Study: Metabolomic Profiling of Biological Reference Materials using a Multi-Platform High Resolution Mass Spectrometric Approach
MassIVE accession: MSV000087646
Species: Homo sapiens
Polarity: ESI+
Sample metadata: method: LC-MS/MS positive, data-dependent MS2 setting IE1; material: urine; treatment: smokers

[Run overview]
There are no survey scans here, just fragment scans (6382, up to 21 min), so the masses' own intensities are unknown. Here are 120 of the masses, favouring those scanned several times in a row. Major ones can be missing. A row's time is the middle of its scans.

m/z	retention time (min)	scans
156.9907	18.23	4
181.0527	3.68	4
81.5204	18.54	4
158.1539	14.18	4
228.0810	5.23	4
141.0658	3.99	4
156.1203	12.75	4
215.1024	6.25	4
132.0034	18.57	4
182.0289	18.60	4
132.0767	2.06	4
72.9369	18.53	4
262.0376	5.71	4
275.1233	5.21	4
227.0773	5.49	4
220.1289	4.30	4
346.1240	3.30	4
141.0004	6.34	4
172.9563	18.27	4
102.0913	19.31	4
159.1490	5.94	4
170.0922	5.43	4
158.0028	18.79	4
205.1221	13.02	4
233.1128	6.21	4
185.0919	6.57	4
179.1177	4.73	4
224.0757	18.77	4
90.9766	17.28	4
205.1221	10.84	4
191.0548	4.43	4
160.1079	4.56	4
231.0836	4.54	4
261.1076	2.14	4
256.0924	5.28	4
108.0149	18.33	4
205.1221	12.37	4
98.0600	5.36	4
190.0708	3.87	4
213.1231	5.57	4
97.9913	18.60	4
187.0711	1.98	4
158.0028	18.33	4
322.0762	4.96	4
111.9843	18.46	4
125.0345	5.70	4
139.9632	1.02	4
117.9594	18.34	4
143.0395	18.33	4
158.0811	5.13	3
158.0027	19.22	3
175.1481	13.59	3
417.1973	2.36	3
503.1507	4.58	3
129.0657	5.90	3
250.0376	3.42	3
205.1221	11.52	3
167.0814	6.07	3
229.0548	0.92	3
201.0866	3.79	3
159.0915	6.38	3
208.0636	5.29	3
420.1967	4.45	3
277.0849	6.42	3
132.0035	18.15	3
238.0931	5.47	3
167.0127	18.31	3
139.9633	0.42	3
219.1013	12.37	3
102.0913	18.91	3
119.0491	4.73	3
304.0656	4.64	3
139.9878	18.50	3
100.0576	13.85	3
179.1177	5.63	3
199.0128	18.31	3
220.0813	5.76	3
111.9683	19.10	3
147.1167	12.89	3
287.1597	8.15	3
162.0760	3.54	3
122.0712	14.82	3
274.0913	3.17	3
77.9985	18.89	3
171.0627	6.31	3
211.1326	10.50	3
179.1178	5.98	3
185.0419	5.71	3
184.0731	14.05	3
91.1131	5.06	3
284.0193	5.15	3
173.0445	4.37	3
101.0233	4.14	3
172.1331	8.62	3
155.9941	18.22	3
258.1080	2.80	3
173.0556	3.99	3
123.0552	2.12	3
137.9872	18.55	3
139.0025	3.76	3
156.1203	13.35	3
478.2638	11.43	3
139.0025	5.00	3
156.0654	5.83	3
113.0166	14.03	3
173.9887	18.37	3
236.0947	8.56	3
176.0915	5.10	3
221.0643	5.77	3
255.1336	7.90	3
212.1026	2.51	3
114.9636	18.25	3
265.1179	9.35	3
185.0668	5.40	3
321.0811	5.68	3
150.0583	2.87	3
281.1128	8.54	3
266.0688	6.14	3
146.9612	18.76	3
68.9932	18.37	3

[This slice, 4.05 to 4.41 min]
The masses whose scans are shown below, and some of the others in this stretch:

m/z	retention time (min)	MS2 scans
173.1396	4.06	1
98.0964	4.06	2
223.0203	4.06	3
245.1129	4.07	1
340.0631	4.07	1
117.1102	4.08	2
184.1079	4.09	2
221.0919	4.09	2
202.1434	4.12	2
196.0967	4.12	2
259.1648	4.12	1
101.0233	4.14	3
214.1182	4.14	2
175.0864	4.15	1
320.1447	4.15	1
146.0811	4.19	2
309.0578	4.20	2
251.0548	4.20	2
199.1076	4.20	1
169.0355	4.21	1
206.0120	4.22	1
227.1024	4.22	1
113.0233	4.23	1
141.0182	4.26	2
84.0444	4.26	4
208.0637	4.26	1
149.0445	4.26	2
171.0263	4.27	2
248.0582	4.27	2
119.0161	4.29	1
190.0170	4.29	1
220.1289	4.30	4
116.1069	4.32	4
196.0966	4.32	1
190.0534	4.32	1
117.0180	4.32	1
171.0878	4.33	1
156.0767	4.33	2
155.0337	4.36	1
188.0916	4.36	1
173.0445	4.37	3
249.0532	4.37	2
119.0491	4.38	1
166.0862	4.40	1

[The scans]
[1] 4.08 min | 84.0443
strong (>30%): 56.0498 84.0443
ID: The ion is C4H6NO+. May be an in-source fragment.
Peaks:
  56.0498 = C3H6N+ (loss of CO)
  84.0443 = precursor

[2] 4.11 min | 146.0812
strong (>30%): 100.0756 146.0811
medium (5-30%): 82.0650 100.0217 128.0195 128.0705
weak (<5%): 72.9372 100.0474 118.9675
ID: Ion C6H12NO3+, likely [M+H]+ of C6H11NO3; structure open. Likely class: Carboxylic acids and derivatives.
Peaks:
  82.0650 = C5H8N+ (loss of CH2O2 + H2O)
  100.0756 = C5H10NO+ (loss of CH2O2)
  128.0705 = C6H10NO2+ (loss of H2O)
  146.0811 = precursor
Possible structures for C6H11NO3 [M+H]+ (probability):
  O=C(O)C1CCC(O)CN1: 0.07
  O=C(O)C1CC(O)CCN1: 0.05
  not listed: 0.88

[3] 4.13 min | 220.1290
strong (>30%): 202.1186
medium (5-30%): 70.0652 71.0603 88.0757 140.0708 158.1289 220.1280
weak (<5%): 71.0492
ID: Ion C8H18N3O4+, likely [M+H]+ of C8H17N3O4; structure open. Likely class: Carboxylic acids and derivatives.
Peaks:
  70.0652 = C4H8N+ (loss of C4H10N2O4)
  71.0492 = C4H7O+ (loss of C4H11N3O3)
  71.0603 = C3H7N2+ (loss of C5H11NO4)
  88.0757 = C4H10NO+ (loss of C4H8N2O3)
  140.0708 = C7H10NO2+
  158.1289 = C7H16N3O+ (loss of CH2O3)
  202.1186 = C8H16N3O3+ (loss of H2O)
  220.1280 = precursor

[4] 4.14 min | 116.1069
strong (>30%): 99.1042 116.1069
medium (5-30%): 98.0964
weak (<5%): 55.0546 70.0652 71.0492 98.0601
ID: The ion is C6H14NO+.
Peaks:
  55.0546 = C4H7+ (loss of C2H7NO)
  70.0652 = C4H8N+ (loss of C2H6O)
  71.0492 = C4H7O+ (loss of C2H7N)
  98.0964 = C6H12N+ (loss of H2O)
  116.1069 = precursor

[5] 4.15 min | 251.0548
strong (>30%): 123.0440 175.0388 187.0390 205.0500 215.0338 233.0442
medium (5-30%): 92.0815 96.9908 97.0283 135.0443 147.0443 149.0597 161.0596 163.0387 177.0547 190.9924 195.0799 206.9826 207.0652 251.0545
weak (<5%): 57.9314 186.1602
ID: The ion is C12H11O6+.
Peaks:
  97.0283 = C5H5O2+ (loss of C7H6O4)
  123.0440 = C7H7O2+ (loss of C5H4O4)
  135.0443 = C8H7O2+ (loss of C4H4O4)
  147.0443 = C9H7O2+ (loss of C3H4O4)
  149.0597 = C9H9O2+ (loss of C3H2O4)
  161.0596 = C10H9O2+ (loss of C2H2O4)
  163.0387 = C9H7O3+ (loss of C3H4O3)
  175.0388 = C10H7O3+ (loss of C2H4O3)
  177.0547 = C10H9O3+ (loss of C2H2O3)
  187.0390 = C11H7O3+ (loss of CH2O2 + H2O)
  205.0500 = C11H9O4+ (loss of CH2O2)
  207.0652 = C11H11O4+ (loss of CO2)
  215.0338 = C12H7O4+ (loss of 2 H2O)
  233.0442 = C12H9O5+ (loss of H2O)
  251.0545 = precursor

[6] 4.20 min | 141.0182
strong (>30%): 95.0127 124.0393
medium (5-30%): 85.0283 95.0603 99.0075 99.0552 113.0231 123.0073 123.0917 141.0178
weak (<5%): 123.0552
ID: The ion is C6H5O4+.
Peaks:
  85.0283 = C4H5O2+ (loss of C2O2)
  95.0127 = C5H3O2+ (loss of CH2O2)
  99.0075 = C4H3O3+ (loss of C2H2O)
  113.0231 = C5H5O3+ (loss of CO)
  141.0178 = precursor

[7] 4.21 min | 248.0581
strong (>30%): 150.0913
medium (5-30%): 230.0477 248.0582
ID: Ion C9H14NO5S+, likely [M+H]+ of C9H13NO5S; structure open. Likely class: Organic sulfuric acids and derivatives.
Peaks:
  150.0913 = C9H12NO+ (loss of H2O4S)
  230.0477 = C9H12NO4S+ (loss of H2O)
  248.0582 = precursor
Possible structures for C9H13NO5S [M+H]+ (probability):
  Phenylephrine 3-O-sulfate, CNCC(O)c1cccc(OS(=O)(=O)O)c1: 0.15
  not listed: 0.85

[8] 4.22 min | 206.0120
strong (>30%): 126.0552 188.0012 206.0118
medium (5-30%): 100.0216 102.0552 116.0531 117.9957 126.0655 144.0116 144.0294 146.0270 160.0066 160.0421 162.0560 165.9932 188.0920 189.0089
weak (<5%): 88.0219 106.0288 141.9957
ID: Tentative composition C6H8NO5S+. A better scan would help confirm this.
Peaks:
  88.0219 = C3H6NS+ (loss of C3H2O5)
  100.0216 = C4H6NS+ (loss of C2H2O5)
  102.0552 = C4H8NO2+ (loss of C2O3S)
  106.0288 = C6H4NO+
  117.9957 = C3H4NO2S+ (loss of C3H4O3)
  126.0552 = C6H8NO2+ (loss of SO3)
  141.9957 = C5H4NO2S+ (loss of CH2O2 + H2O)
  144.0116 = C5H6NO2S+ (loss of CH2O3)
  144.0294 = C5H6NO4+ (loss of CH2OS)
  160.0066 = C5H6NO3S+ (loss of CH2O2)
  188.0012 = C6H6NO4S+ (loss of H2O)
  206.0118 = precursor
Possible structures for C6H7NO5S [M+H]+ (probability):
  O=C(O)C1=NC(C(=O)O)CS(=O)C1 (in silico): 0.13
  not listed: 0.87

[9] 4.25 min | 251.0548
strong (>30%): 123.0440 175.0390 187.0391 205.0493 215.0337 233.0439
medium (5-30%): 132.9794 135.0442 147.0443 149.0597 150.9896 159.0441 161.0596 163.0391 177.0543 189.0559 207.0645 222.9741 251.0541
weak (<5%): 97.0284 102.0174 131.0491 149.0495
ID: The ion is C12H11O6+.
Peaks:
  97.0284 = C5H5O2+ (loss of C7H6O4)
  123.0440 = C7H7O2+ (loss of C5H4O4)
  131.0491 = C9H7O+ (loss of C3H4O5)
  135.0442 = C8H7O2+ (loss of C4H4O4)
  147.0443 = C9H7O2+ (loss of C3H4O4)
  149.0597 = C9H9O2+ (loss of C3H2O4)
  159.0441 = C10H7O2+ (loss of C2H4O4)
  161.0596 = C10H9O2+ (loss of C2H2O4)
  163.0391 = C9H7O3+ (loss of C3H4O3)
  175.0390 = C10H7O3+ (loss of C2H4O3)
  177.0543 = C10H9O3+ (loss of C2H2O3)
  187.0391 = C11H7O3+ (loss of CH2O2 + H2O)
  205.0493 = C11H9O4+ (loss of CH2O2)
  207.0645 = C11H11O4+ (loss of CO2)
  215.0337 = C12H7O4+ (loss of 2 H2O)
  233.0439 = C12H9O5+ (loss of H2O)
  251.0541 = precursor

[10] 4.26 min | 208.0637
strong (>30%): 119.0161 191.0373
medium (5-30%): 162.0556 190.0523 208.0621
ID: The ion is C7H14NO4S+. Likely class: Carboxylic acids and derivatives.
Peaks:
  119.0161 = C4H7O2S+ (loss of C3H7NO2)
  190.0523 = C7H12NO3S+ (loss of H2O)
  191.0373 = C7H11O4S+ (loss of NH3)
  208.0621 = precursor

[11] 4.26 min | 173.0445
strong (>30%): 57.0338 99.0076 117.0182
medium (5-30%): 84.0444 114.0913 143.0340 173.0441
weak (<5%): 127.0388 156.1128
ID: The ion is C7H9O5+.
Peaks:
  57.0338 = C3H5O+ (loss of C4H4O4)
  99.0076 = C4H3O3+ (loss of C3H6O2)
  117.0182 = C4H5O4+ (loss of C3H4O)
  127.0388 = C6H7O3+ (loss of CH2O2)
  143.0340 = C6H7O4+ (loss of CH2O)
  173.0441 = precursor

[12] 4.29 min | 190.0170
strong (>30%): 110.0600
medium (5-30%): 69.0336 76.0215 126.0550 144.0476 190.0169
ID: Ion C6H8NO4S+, likely [M+H]+ of C6H7NO4S; structure open.
Peaks:
  69.0336 = C4H5O+ (loss of C2H3NO3S)
  76.0215 = C2H6NS+ (loss of C4H2O4)
  110.0600 = C6H8NO+ (loss of SO3)
  126.0550 = C6H8NO2+ (loss of O2S)
  190.0169 = precursor
Possible structures for C6H7NO4S [M+H]+ (probability):
  (3-aminophenyl) hydrogen sulfate, Nc1cccc(OS(=O)(=O)O)c1: 0.08
  Cc1ccc(OS(=O)(=O)O)cn1 (in silico): 0.06
  4-aminophenyl hydrogen sulfate, Nc1ccc(OS(=O)(=O)O)cc1: 0.05
  not listed: 0.81

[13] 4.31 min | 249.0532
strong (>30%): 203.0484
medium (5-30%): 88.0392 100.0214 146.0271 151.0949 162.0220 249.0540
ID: Ion C8H13N2O5S+, likely [M+H]+ of C8H12N2O5S; structure open. Likely class: Carboxylic acids and derivatives.
Peaks:
  88.0392 = C3H6NO2+ (loss of C5H7NO3S)
  100.0214 = C4H6NS+ (loss of C4H7NO5)
  146.0271 = C5H8NO2S+ (loss of C3H5NO3)
  162.0220 = C5H8NO3S+ (loss of C3H5NO2)
  203.0484 = C7H11N2O3S+ (loss of CH2O2)
  249.0540 = precursor
Possible structures for C8H12N2O5S [M+H]+ (probability):
  CC1(C(=O)O)NC(C(=O)NCC(=O)O)CS1 (in silico): 0.17
  O=C(O)CNC(=O)C1CSCC(C(=O)O)N1 (in silico): 0.03
  not listed: 0.80

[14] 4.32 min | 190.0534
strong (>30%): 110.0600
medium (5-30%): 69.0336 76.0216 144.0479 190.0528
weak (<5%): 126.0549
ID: Tentative composition C7H12NO3S+.
Peaks:
  69.0336 = C4H5O+ (loss of C3H7NO2S)
  76.0216 = C2H6NS+ (loss of C5H6O3)
  110.0600 = C6H8NO+ (loss of CH4O2S)
  126.0549 = C6H8NO2+ (loss of CH4OS)
  144.0479 = C6H10NOS+ (loss of CH2O2)
  190.0528 = precursor
Possible structures for C7H11NO3S [M+H]+ (probability):
  2-(cyclopropanecarbonylamino)-3-sulfanylpropanoic acid, O=C(NC(CS)C(=O)O)C1CC1: 0.06
  2-(2-methylprop-2-enoylamino)-3-sulfanylpropanoic acid, C=C(C)C(=O)NC(CS)C(=O)O: 0.04
  not listed: 0.90

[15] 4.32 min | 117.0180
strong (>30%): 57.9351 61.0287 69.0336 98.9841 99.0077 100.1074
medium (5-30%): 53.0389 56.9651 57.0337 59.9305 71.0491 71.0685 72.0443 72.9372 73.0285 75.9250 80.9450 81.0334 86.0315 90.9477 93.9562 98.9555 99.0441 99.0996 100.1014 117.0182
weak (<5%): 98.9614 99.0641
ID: Ion C4H5O4+, likely [M+H]+ of C4H4O4; structure open.

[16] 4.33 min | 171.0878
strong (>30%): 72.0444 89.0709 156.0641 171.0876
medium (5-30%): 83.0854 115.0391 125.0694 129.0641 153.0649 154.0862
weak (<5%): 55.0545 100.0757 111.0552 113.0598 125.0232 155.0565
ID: The ion is C6H11N4O2+. May be an in-source fragment.
Peaks:
  55.0545 = C4H7+ (loss of C2H4N4O2)
  72.0444 = C3H6NO+ (loss of C3H5N3O)
  89.0709 = C3H9N2O+ (loss of C3H2N2O)
  100.0757 = C5H10NO+ (loss of CHN3O)
  111.0552 = C5H7N2O+ (loss of CH4N2O)
  155.0565 = C5H7N4O2+ (loss of CH4)
  156.0641 = C5H8N4O2+•
  171.0876 = precursor

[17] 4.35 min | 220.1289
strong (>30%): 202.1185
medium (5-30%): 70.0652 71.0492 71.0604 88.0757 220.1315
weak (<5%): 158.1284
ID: Ion C8H18N3O4+, likely [M+H]+ of C8H17N3O4; structure open. Likely class: Carboxylic acids and derivatives.
Peaks:
  70.0652 = C4H8N+ (loss of C4H10N2O4)
  71.0492 = C4H7O+ (loss of C4H11N3O3)
  71.0604 = C3H7N2+ (loss of C5H11NO4)
  88.0757 = C4H10NO+ (loss of C4H8N2O3)
  158.1284 = C7H16N3O+ (loss of CH2O3)
  202.1185 = C8H16N3O3+ (loss of H2O)
  220.1315 = precursor

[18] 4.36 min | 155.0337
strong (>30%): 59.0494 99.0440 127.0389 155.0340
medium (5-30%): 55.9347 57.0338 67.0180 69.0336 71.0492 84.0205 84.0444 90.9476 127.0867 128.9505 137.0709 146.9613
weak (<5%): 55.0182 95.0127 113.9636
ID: Ion C7H7O4+, likely [M+H]+ of C7H6O4; structure open.
Peaks:
  55.0182 = C3H3O+ (loss of C4H4O3)
  57.0338 = C3H5O+ (loss of C4H2O3)
  67.0180 = C4H3O+ (loss of C3H4O3)
  69.0336 = C4H5O+ (loss of C3H2O3)
  71.0492 = C4H7O+ (loss of C3O3)
  95.0127 = C5H3O2+ (loss of C2H4O2)
  99.0440 = C5H7O2+ (loss of C2O2)
  127.0389 = C6H7O3+ (loss of CO)
  155.0340 = precursor

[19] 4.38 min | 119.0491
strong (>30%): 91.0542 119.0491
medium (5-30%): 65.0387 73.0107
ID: The ion is C8H7O+. May be an in-source fragment.
Peaks:
  65.0387 = C5H5+ (loss of C3H2O)
  91.0542 = C7H7+ (loss of CO)
  119.0491 = precursor

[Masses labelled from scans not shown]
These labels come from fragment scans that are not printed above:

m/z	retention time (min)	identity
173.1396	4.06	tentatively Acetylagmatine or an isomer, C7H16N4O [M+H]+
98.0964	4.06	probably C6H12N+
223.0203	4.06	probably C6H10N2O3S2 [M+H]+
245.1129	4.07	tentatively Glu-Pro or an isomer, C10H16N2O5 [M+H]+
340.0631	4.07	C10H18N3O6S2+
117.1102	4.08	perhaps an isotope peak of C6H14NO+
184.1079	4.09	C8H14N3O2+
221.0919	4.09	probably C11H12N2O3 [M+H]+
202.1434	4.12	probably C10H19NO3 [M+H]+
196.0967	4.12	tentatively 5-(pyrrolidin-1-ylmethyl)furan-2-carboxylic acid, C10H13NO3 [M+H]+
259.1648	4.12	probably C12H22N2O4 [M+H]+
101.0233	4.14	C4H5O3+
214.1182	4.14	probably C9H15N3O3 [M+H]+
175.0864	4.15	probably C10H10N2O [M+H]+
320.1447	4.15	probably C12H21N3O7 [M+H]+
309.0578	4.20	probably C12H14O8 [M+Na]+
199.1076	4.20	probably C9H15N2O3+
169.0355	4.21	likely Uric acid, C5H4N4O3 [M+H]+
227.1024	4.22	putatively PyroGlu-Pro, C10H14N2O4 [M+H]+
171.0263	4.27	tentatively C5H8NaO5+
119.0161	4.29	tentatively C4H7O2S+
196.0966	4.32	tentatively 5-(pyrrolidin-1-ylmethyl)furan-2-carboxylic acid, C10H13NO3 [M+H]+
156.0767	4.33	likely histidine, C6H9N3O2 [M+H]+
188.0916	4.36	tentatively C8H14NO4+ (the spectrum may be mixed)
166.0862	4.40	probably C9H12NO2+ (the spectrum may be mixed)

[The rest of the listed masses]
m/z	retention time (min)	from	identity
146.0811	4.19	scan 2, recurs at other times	probably C6H11NO3 [M+H]+ (perhaps background, or a peak's tail)
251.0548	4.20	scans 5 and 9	C12H11O6+
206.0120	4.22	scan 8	tentatively C6H8NO5S+
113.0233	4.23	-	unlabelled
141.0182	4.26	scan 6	C6H5O4+
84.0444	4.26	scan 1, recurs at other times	C4H6NO+ (perhaps background, or a peak's tail)
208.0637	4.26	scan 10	C7H14NO4S+
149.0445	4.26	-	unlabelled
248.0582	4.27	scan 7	probably C9H13NO5S [M+H]+
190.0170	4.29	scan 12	probably C6H7NO4S [M+H]+
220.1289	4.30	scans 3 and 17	probably C8H17N3O4 [M+H]+
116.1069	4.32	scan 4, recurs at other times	C6H14NO+ (perhaps background, or a peak's tail)
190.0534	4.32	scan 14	tentatively C7H12NO3S+
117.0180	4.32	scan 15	probably C4H4O4 [M+H]+
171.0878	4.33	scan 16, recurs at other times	C6H11N4O2+ (perhaps background, or a peak's tail)
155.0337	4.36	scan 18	probably C7H6O4 [M+H]+
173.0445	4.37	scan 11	C7H9O5+
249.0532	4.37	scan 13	probably C8H12N2O5S [M+H]+
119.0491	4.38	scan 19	C8H7O+